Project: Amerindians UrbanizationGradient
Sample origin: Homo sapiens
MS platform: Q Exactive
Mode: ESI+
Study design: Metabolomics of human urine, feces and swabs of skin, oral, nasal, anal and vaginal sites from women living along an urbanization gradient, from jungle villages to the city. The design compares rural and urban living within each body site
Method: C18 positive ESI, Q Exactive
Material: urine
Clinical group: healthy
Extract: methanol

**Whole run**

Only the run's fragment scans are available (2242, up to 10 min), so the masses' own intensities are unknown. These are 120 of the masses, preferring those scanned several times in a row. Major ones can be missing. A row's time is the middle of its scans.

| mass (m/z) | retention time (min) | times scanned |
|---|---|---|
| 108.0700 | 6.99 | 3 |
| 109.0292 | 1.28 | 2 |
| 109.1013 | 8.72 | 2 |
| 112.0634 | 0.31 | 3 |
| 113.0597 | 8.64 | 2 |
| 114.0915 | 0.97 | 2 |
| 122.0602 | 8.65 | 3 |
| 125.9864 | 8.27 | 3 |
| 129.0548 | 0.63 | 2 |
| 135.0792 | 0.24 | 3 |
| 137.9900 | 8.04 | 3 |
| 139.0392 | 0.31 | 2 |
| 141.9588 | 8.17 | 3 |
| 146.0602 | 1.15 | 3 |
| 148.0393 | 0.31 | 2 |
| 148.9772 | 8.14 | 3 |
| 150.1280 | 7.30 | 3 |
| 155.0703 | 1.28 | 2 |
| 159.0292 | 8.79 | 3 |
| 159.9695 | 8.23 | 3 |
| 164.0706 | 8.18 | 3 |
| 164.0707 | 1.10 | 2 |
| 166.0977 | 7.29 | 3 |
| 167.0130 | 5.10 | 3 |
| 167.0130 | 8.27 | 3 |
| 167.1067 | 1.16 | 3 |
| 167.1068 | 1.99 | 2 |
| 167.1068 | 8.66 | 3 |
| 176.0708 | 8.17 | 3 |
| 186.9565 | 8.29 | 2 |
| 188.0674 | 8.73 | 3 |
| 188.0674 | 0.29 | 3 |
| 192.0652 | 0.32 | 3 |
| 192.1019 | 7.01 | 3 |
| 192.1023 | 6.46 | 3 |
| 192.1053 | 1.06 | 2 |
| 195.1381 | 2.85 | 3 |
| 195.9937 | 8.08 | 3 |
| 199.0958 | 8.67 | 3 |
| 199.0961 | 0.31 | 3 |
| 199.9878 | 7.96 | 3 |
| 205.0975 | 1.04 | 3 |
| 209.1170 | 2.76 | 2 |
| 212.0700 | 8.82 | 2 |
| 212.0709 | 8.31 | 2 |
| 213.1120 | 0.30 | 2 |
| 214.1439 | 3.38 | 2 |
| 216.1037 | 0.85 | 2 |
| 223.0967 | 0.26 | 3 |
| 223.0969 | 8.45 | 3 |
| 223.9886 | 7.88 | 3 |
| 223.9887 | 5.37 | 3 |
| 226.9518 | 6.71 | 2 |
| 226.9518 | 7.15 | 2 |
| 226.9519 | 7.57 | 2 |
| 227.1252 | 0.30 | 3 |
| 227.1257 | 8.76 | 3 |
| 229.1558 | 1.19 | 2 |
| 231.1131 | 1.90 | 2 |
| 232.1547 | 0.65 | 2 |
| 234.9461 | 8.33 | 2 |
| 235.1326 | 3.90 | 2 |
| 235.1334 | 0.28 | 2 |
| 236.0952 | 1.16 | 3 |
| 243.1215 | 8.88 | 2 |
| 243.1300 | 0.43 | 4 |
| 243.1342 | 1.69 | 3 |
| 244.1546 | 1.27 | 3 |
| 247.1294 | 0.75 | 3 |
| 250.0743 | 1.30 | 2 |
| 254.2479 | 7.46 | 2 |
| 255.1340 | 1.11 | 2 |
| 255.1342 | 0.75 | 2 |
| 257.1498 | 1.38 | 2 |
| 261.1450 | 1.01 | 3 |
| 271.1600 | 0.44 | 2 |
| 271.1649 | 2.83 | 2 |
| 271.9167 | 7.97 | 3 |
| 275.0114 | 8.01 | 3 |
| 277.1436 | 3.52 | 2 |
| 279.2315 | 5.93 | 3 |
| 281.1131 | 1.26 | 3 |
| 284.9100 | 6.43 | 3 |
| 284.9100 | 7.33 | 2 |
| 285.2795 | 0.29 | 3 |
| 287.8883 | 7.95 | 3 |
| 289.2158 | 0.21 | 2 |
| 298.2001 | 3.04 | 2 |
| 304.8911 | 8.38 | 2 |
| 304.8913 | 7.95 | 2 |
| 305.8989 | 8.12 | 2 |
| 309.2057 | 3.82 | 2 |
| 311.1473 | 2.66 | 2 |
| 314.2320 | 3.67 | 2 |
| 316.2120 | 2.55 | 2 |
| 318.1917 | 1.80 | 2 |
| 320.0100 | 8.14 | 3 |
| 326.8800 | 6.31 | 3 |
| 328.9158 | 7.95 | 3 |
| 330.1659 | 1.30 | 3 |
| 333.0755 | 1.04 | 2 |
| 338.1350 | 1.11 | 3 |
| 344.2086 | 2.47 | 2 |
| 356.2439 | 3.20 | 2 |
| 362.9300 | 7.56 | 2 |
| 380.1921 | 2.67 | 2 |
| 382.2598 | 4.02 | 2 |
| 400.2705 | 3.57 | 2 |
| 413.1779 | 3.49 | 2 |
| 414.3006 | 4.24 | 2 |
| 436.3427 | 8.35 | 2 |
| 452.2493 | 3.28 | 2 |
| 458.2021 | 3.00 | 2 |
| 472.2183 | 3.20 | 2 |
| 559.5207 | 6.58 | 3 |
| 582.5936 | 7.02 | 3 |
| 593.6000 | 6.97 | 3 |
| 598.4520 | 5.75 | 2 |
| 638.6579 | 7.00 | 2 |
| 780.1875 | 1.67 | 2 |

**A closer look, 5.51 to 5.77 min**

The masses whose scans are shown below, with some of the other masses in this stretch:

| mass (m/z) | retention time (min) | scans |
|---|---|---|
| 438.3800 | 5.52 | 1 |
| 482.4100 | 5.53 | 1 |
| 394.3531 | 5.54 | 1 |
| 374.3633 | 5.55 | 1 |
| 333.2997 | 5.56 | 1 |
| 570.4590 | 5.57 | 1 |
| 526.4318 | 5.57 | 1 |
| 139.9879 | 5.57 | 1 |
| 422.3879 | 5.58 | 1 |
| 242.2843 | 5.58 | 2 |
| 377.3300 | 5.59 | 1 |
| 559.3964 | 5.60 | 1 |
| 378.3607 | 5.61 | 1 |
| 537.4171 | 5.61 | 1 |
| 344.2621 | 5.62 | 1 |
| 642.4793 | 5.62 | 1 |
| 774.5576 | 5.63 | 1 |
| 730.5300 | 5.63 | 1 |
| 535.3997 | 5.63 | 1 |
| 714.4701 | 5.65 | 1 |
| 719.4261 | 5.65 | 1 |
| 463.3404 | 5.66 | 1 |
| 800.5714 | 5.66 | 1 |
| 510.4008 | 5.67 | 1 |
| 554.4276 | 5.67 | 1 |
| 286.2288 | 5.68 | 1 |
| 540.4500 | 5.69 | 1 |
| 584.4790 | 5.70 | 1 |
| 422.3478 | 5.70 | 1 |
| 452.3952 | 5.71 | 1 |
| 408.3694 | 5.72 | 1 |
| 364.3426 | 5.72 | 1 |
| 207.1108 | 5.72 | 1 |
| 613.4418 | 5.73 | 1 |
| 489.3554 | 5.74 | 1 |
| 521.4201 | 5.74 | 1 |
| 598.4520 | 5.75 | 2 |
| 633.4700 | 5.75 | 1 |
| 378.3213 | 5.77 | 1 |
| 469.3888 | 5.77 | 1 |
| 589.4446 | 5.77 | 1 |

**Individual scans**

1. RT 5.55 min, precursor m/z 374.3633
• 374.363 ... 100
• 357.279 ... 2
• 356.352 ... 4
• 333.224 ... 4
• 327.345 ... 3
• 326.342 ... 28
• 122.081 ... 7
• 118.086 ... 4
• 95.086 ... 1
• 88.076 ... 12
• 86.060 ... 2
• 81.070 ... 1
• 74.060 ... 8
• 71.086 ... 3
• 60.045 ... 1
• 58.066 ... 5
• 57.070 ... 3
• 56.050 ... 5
[M+H]+ of C22H47NO3; a weak lead is N,N-bis(2-hydroxyethyl)octadecan-1-amine oxide, CCCCCCCCCCCCCCCCCC[N+]([O-])(CCO)CCO or something close to it. (p = 0.60). Class: Organonitrogen compounds.
Assigned peaks:
56.050 C3H6N+
57.070 C4H9+
58.066 C3H8N+
71.086 C5H11+
74.060 C3H8NO+
86.060 C4H8NO+
88.076 C4H10NO+
118.086 C5H12NO2+
122.081 C4H12NO3+
326.342 C21H44NO+
356.352 C22H46NO2+
374.363 C22H48NO3+ (precursor)

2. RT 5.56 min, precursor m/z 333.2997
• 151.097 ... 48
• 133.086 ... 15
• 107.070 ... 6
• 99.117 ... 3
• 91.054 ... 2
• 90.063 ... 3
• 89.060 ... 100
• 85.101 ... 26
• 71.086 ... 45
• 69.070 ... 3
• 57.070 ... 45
[M+H]+ of C19H40O4; a weak lead is 2-[2-(2-tridecoxyethoxy)ethoxy]ethanol, CCCCCCCCCCCCCOCCOCCOCCO or something close to it. (p = 0.65). Class: Organooxygen compounds.
Assigned peaks:
57.070 C4H9+
71.086 C5H11+
85.101 C6H13+
107.070 C4H11O3+
151.097 C6H15O4+

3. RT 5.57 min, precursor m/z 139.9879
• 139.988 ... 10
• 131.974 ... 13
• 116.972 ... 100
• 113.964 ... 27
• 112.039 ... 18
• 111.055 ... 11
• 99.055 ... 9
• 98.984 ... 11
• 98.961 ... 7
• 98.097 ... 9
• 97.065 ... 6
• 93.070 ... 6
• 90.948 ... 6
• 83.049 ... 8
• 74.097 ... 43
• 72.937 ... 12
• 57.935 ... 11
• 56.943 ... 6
Likely inorganic or metal-containing ion. (p = 0.80)

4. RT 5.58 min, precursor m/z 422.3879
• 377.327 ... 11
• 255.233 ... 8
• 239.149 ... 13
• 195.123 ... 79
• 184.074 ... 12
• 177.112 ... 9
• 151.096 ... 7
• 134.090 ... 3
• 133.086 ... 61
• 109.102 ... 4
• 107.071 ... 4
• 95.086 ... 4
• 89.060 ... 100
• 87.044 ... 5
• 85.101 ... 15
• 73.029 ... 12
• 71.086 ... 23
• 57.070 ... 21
By mass alone: 89.060 C4H9O2+, 85.101 C6H13+, 73.029 C3H5O2+, 71.086 C5H11+, 57.070 C4H9+.

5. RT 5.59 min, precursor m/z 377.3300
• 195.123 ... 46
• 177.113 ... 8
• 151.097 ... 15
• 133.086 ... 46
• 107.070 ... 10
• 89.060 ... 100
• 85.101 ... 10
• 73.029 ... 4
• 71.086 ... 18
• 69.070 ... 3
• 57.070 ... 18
By mass alone: 107.070 C4H11O3+, 89.060 C4H9O2+, 85.101 C6H13+, 71.086 C5H11+, 57.070 C4H9+.

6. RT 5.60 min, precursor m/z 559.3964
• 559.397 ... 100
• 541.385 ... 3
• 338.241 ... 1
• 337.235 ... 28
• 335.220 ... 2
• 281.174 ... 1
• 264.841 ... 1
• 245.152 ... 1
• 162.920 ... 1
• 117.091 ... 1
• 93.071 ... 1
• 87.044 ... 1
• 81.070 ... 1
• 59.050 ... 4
Best ion formula, uncertain: C32H56NaO6+. This scan alone may not settle the call. (p = 0.72).
Assigned peaks:
59.050 C3H7O+
81.070 C6H9+
87.044 C4H7O2+
245.152 C14H22NaO2+
335.220 C18H32NaO4+
337.235 C18H34NaO4+
541.385 C32H54NaO5+
559.397 C32H56NaO6+ (precursor)

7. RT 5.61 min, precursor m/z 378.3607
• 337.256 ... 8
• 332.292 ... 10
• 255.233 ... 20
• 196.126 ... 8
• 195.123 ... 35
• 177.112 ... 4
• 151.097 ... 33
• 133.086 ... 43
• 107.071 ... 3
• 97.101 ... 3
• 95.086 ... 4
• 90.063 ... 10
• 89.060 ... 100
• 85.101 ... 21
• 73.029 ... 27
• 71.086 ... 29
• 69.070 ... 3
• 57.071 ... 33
[M+NH4]+ of C21H44O4; a weak lead is 2-[2-(2-pentadecoxyethoxy)ethoxy]ethanol, CCCCCCCCCCCCCCCOCCOCCOCCO or something close to it. (p = 0.67). Class: Organooxygen compounds.
Assigned peaks:
57.071 C4H9+
71.086 C5H11+
73.029 C3H5O2+
85.101 C6H13+
151.097 C6H15O4+

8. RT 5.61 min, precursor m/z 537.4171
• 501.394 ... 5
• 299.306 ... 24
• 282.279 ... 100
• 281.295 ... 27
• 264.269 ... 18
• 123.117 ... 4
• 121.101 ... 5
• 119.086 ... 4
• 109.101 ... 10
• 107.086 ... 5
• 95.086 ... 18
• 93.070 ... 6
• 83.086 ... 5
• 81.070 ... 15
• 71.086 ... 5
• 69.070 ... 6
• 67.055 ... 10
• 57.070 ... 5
By mass alone: 121.101 C9H13+, 109.101 C8H13+, 107.086 C8H11+, 95.086 C7H11+, 93.070 C7H9+, 81.070 C6H9+, 71.086 C5H11+, 69.070 C5H9+, 67.055 C5H7+.

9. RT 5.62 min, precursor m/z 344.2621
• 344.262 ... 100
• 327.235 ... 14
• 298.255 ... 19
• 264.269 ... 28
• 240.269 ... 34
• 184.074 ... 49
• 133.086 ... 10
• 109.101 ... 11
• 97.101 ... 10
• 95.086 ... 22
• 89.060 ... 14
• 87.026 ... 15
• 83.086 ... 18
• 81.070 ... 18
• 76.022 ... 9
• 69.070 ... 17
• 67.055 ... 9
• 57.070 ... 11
Neutral losses: NH3 to 327.235. By mass alone: 109.101 C8H13+, 97.101 C7H13+, 95.086 C7H11+, 89.060 C4H9O2+, 83.086 C6H11+, 81.070 C6H9+, 69.070 C5H9+, 67.055 C5H7+, 57.070 C4H9+.

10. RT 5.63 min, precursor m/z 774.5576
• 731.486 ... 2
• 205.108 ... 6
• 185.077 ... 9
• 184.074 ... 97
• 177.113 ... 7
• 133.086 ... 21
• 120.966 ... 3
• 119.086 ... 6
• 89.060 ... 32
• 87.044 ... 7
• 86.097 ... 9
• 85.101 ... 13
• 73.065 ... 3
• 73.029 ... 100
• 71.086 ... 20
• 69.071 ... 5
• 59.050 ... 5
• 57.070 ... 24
By mass alone: 119.086 C9H11+, 89.060 C4H9O2+, 87.044 C4H7O2+, 86.097 C5H12N+, 85.101 C6H13+, 73.029 C3H5O2+, 71.086 C5H11+, 69.071 C5H9+, 59.050 C3H7O+, 57.070 C4H9+.

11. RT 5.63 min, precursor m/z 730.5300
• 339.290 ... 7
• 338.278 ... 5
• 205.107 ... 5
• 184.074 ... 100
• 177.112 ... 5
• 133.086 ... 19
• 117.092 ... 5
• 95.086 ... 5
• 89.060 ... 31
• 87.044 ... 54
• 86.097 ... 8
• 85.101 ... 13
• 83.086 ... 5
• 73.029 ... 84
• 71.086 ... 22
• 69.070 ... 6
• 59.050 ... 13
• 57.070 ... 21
By mass alone: 117.092 C6H13O2+, 95.086 C7H11+, 89.060 C4H9O2+, 87.044 C4H7O2+, 86.097 C5H12N+, 85.101 C6H13+, 73.029 C3H5O2+, 71.086 C5H11+, 69.070 C5H9+, 59.050 C3H7O+, 57.070 C4H9+. Ranked ion formulas (unconfirmed): C40H76NO8S+, score 0.15.

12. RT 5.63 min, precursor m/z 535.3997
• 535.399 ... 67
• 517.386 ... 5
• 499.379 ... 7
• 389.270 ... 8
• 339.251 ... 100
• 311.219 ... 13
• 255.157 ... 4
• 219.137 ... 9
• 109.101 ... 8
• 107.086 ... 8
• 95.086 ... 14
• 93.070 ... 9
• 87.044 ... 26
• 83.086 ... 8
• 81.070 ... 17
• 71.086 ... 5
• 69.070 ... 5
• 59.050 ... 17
Best ion formula, uncertain: C32H55O6+. This scan alone may not settle the call.

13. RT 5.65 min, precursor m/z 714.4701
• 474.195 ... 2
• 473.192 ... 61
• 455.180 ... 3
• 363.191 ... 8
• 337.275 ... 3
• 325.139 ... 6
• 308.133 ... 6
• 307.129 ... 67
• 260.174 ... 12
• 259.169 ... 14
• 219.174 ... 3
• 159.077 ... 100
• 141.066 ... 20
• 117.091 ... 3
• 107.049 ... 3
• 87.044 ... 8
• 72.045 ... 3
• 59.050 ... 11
[M+NH4]+ of C40H60N2O8, probably Antioxidant 697, CC(C)(C)c1cc(CCC(=O)OCCNC(=O)C(=O)NCCOC(=O)CCc2cc(C(C)(C)C)c(O)c(C(C)(C)C)c2)cc(C(C)(C)C)c1O. (p = 0.76). Class: Carboxylic acids and derivatives.
Assigned peaks:
59.050 C3H7O+
87.044 C4H7O2+
141.066 C6H9N2O2+
159.077 C6H11N2O3+
259.169 C17H23O2+
307.129 C15H19N2O5+
325.139 C15H21N2O6+
363.191 C19H27N2O5+
473.192 C24H29N2O8+
Possible structures for C40H60N2O8 [M+NH4]+ (probability):
0.76 Antioxidant 697, CC(C)(C)c1cc(CCC(=O)OCCNC(=O)C(=O)NCCOC(=O)CCc2cc(C(C)(C)C)c(O)c(C(C)(C)C)c2)cc(C(C)(C)C)c1O
0.07 CC(C)(C)c1cc(CCC(=O)OCCN(CCOC(=O)CCc2cc(C(C)(C)C)c(O)c(C(C)(C)C)c2)C(=O)C(N)=O)cc(C(C)(C)C)c1O
0.17 none of these

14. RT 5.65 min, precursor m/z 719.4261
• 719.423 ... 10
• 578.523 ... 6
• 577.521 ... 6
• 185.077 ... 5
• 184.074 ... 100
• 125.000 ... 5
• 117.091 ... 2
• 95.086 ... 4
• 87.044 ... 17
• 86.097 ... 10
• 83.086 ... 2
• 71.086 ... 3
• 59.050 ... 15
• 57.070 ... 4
Elutes with scan 13, and the two masses fit one molecule, C40H60N2O8, as [M+NH4]+ there and [M+Na]+ here. Going by this scan only: By mass alone: 87.044 C4H7O2+, 86.097 C5H12N+, 59.050 C3H7O+.

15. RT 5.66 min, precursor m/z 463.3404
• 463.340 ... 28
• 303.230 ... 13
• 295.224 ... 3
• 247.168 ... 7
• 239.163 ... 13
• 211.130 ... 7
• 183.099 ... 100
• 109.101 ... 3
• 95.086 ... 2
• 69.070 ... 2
Ranked ion formulas (unconfirmed): C26H48NaO5+, score 0.10.

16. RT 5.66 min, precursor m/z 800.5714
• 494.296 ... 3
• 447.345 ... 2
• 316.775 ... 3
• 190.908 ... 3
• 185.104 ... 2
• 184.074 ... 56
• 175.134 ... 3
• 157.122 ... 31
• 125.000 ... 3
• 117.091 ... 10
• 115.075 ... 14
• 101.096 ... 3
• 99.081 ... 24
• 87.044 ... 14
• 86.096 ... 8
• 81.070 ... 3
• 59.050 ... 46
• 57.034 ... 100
By mass alone: 87.044 C4H7O2+, 86.096 C5H12N+, 59.050 C3H7O+, 57.034 C3H5O+.

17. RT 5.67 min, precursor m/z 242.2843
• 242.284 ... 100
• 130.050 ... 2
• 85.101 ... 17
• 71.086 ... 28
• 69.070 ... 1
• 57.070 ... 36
Ion formula C16H36N+; adduct and structure open. (p = 1.00). Class: Organonitrogen compounds. May be an in-source fragment.
Assigned peaks:
57.070 C4H9+
71.086 C5H11+
85.101 C6H13+
242.284 C16H36N+ (precursor)

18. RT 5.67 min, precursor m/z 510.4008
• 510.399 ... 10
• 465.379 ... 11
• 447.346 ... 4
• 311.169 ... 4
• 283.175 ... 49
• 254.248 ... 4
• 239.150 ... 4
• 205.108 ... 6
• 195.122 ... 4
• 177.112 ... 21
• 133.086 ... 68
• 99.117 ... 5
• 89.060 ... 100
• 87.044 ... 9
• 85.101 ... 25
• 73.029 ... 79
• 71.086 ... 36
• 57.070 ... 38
Likely formula C26H52O8 ([M+NH4]+, ion C26H56NO8+). (p = 0.89).
Assigned peaks:
57.070 C4H9+
71.086 C5H11+
73.029 C3H5O2+
85.101 C6H13+
87.044 C4H7O2+
89.060 C4H9O2+
99.117 C7H15+
133.086 C6H13O3+
177.112 C8H17O4+
195.122 C8H19O5+
205.108 C9H17O5+
254.248 C16H32NO+
283.175 C12H27O7+
311.169 C13H27O8+
465.379 C25H53O7+
510.399 C26H56NO8+ (precursor)

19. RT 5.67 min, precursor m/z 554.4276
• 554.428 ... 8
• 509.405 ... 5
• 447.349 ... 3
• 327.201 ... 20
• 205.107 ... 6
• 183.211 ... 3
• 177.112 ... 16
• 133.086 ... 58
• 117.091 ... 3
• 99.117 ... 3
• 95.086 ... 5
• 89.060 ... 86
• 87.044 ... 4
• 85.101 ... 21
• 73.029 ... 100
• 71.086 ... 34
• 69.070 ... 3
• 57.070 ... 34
Likely formula C28H56O9 ([M+NH4]+, ion C28H60NO9+). (p = 0.97).
Assigned peaks:
57.070 C4H9+
71.086 C5H11+
73.029 C3H5O2+
85.101 C6H13+
87.044 C4H7O2+
89.060 C4H9O2+
95.086 C7H11+
133.086 C6H13O3+
177.112 C8H17O4+
205.107 C9H17O5+
327.201 C14H31O8+
509.405 C27H57O8+
554.428 C28H60NO9+ (precursor)
Possible structures for C28H56O9 [M+NH4]+ (probability):
0.15 CCCCCCCCCCCCCC(=O)OCCOCCOCCOCCOCCOCCOCCO
0.85 none of these

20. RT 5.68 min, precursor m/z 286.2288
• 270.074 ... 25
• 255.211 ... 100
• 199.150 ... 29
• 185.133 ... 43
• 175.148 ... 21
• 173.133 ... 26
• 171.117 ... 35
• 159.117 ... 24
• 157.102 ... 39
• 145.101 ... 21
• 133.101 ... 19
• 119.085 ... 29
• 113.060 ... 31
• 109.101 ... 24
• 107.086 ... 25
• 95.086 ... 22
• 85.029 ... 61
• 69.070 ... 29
By mass alone: 173.133 C13H17+, 171.117 C13H15+, 159.117 C12H15+, 157.102 C12H13+, 145.101 C11H13+, 133.101 C10H13+, 119.085 C9H11+, 109.101 C8H13+, 107.086 C8H11+, 95.086 C7H11+, 85.029 C4H5O2+, 69.070 C5H9+.

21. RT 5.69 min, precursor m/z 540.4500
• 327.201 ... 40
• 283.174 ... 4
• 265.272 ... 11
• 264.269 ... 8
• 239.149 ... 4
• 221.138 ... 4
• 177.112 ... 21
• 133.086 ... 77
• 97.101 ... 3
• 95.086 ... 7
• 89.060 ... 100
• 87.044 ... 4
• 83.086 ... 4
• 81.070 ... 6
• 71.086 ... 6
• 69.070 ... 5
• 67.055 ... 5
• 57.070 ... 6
[M+NH4]+ of C28H58O8; a weak lead is CCCCCCCCCCCCCCOCCOCCOCCOCCOCCOCCOCCO or something close to it. (p = 0.58). Class: Organooxygen compounds.
Assigned peaks:
57.070 C4H9+
67.055 C5H7+
69.070 C5H9+
71.086 C5H11+
81.070 C6H9+
95.086 C7H11+
239.149 C10H23O6+
264.269 C18H34N+
327.201 C14H31O8+

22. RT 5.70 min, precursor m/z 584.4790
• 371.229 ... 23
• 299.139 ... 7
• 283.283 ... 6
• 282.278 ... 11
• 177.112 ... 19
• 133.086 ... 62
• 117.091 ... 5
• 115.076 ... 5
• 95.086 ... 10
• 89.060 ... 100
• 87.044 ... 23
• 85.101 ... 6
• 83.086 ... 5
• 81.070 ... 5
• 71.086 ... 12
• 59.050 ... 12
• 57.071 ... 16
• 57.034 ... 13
By mass alone: 95.086 C7H11+, 89.060 C4H9O2+, 87.044 C4H7O2+, 85.101 C6H13+, 81.070 C6H9+, 71.086 C5H11+, 59.050 C3H7O+, 57.071 C4H9+, 57.034 C3H5O+.

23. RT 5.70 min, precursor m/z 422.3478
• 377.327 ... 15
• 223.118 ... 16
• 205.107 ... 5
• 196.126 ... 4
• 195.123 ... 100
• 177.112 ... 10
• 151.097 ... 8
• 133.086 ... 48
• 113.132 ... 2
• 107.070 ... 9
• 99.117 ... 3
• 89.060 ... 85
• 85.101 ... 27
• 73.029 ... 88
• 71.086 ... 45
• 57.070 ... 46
Likely formula C22H44O6 ([M+NH4]+, ion C22H48NO6+). (p = 0.94). Class: Carboxylic acids and derivatives.
Assigned peaks:
57.070 C4H9+
71.086 C5H11+
73.029 C3H5O2+
85.101 C6H13+
107.070 C4H11O3+
151.097 C6H15O4+
195.123 C8H19O5+
205.107 C9H17O5+
223.118 C9H19O6+
377.327 C21H45O5+
Possible structures for C22H44O6 [M+NH4]+ (probability):
0.20 CCCCCCCCCCCCCOCCOCCOCCOCCOC=O (in silico)
0.80 none of these

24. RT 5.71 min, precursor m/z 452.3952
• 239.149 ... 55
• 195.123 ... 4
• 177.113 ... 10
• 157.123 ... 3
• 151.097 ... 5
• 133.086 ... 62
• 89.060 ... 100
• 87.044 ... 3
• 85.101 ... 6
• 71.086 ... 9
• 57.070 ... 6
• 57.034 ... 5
Likely CCCCCCCCCCCCCCOCCOCCOCCOCCOCCO or a close isomer (C24H50O6, [M+NH4]+). (p = 0.75). Class: Organooxygen compounds.
Assigned peaks:
57.034 C3H5O+
57.070 C4H9+
71.086 C5H11+
85.101 C6H13+
151.097 C6H15O4+
195.123 C8H19O5+
239.149 C10H23O6+

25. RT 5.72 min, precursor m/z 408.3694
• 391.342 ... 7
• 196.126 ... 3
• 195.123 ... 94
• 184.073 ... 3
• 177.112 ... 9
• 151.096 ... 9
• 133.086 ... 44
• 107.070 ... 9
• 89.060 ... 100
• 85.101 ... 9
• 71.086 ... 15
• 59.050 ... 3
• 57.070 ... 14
[M+NH4]+ of C22H46O5; a weak lead is 2-[2-[2-(2-tetradecoxyethoxy)ethoxy]ethoxy]ethanol, CCCCCCCCCCCCCCOCCOCCOCCOCCO or something close to it. (p = 0.63). Class: Organooxygen compounds.
Assigned peaks:
57.070 C4H9+
71.086 C5H11+
85.101 C6H13+
107.070 C4H11O3+
151.096 C6H15O4+
195.123 C8H19O5+
391.342 C22H47O5+

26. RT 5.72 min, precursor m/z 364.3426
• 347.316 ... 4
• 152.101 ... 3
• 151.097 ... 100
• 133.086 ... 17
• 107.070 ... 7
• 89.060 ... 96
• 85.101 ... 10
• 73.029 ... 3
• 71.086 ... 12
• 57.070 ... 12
[M+NH4]+ of C20H42O4; a weak lead is 2-[2-(2-tetradecoxyethoxy)ethoxy]ethanol, CCCCCCCCCCCCCCOCCOCCOCCO or something close to it. (p = 0.60). Class: Organooxygen compounds.
Assigned peaks:
57.070 C4H9+
71.086 C5H11+
85.101 C6H13+
107.070 C4H11O3+
151.097 C6H15O4+

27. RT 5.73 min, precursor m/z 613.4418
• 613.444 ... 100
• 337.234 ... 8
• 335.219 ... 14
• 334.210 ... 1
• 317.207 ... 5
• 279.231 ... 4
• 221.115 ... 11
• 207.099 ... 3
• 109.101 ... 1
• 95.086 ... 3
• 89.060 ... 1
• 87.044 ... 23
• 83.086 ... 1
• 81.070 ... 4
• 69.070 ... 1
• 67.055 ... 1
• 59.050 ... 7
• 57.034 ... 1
By mass alone: 109.101 C8H13+, 95.086 C7H11+, 89.060 C4H9O2+, 87.044 C4H7O2+, 81.070 C6H9+, 69.070 C5H9+, 67.055 C5H7+, 59.050 C3H7O+, 57.034 C3H5O+.

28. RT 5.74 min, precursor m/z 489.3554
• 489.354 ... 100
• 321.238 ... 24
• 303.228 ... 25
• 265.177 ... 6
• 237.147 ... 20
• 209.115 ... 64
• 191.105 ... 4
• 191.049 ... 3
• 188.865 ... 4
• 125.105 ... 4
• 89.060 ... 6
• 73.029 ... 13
By mass alone: 89.060 C4H9O2+, 73.029 C3H5O2+.

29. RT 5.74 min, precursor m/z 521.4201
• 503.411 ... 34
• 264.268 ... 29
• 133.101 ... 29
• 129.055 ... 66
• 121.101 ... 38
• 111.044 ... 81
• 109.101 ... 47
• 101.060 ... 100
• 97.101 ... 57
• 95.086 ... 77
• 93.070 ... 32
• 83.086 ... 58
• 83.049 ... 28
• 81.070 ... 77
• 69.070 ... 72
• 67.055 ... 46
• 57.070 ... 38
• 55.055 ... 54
Ion C32H57O5+; neutral C32H56O5, RDBE 5; structure open.
Assigned peaks:
55.055 C4H7+
57.070 C4H9+
67.055 C5H7+
69.070 C5H9+
81.070 C6H9+
83.049 C5H7O+
83.086 C6H11+
93.070 C7H9+
95.086 C7H11+
97.101 C7H13+
101.060 C5H9O2+
109.101 C8H13+
111.044 C6H7O2+
121.101 C9H13+
129.055 C6H9O3+
133.101 C10H13+
503.411 C32H55O4+

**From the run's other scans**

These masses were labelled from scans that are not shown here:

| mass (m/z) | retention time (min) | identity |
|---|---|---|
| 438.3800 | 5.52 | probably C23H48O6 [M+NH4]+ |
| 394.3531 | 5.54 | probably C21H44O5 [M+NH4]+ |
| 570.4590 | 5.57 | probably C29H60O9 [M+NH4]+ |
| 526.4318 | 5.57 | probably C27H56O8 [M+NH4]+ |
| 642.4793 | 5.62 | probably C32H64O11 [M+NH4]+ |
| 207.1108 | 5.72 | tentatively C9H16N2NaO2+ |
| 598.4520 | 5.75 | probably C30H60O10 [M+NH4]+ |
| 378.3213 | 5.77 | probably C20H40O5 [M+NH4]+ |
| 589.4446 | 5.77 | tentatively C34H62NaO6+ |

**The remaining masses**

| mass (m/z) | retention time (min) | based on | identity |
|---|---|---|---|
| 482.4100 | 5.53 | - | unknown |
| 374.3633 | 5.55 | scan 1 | tentatively N,N-bis(2-hydroxyethyl)octadecan-1-amine oxide or an isomer, C22H47NO3 [M+H]+, usually a lab contaminant |
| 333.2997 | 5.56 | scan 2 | tentatively 2-[2-(2-tridecoxyethoxy)ethoxy]ethanol or an isomer, C19H40O4 [M+H]+, usually a lab contaminant |
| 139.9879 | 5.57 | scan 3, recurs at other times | probably an inorganic or metal-containing ion (perhaps background, or a peak's tail) |
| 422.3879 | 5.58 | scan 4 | unknown |
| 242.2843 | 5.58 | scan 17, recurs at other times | C16H36N+ (perhaps background, or a peak's tail) |
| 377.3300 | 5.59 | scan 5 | unknown |
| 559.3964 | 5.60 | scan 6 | tentatively C32H56NaO6+ |
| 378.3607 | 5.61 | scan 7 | tentatively 2-[2-(2-pentadecoxyethoxy)ethoxy]ethanol or an isomer, C21H44O4 [M+NH4]+, usually a lab contaminant |
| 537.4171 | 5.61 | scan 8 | unknown |
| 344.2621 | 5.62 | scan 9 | unknown |
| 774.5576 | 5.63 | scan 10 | unknown |
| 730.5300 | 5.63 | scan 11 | unknown |
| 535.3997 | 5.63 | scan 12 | tentatively C32H55O6+ |
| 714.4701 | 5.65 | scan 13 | likely Antioxidant 697, C40H60N2O8 [M+NH4]+, usually a lab contaminant |
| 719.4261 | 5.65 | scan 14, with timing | probably [M+Na]+ of the molecule that gives 714.4701 (likely Antioxidant 697), usually a lab contaminant |
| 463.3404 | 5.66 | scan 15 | unknown |
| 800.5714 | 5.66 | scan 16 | unknown |
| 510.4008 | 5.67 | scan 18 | probably C26H52O8 [M+NH4]+ |
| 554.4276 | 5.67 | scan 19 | probably C28H56O9 [M+NH4]+ |
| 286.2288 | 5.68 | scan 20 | unknown |
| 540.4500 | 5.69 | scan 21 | tentatively CCCCCCCCCCCCCCOCCOCCOCCOCCOCCOCCOCCO or an isomer, C28H58O8 [M+NH4]+, usually a lab contaminant |
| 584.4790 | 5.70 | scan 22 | unknown |
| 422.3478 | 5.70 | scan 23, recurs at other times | probably C22H44O6 [M+NH4]+ (perhaps background, or a peak's tail) |
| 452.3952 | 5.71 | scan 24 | likely CCCCCCCCCCCCCCOCCOCCOCCOCCOCCO or an isomer, C24H50O6 [M+NH4]+, usually a lab contaminant |
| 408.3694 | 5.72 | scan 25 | tentatively 2-[2-[2-(2-tetradecoxyethoxy)ethoxy]ethoxy]ethanol or an isomer, C22H46O5 [M+NH4]+, usually a lab contaminant |
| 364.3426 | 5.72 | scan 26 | tentatively 2-[2-(2-tetradecoxyethoxy)ethoxy]ethanol or an isomer, C20H42O4 [M+NH4]+, usually a lab contaminant |
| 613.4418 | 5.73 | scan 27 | unknown |
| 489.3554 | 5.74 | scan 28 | unknown |
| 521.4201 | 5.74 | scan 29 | C32H57O5+ |
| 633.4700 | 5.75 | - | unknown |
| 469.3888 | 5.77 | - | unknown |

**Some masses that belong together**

- At 5.65 min, 2 masses probably come from one molecule, likely Antioxidant 697 (C40H60N2O8), usually a lab contaminant: 714.4701 [M+NH4]+ and 719.4261 [M+Na]+.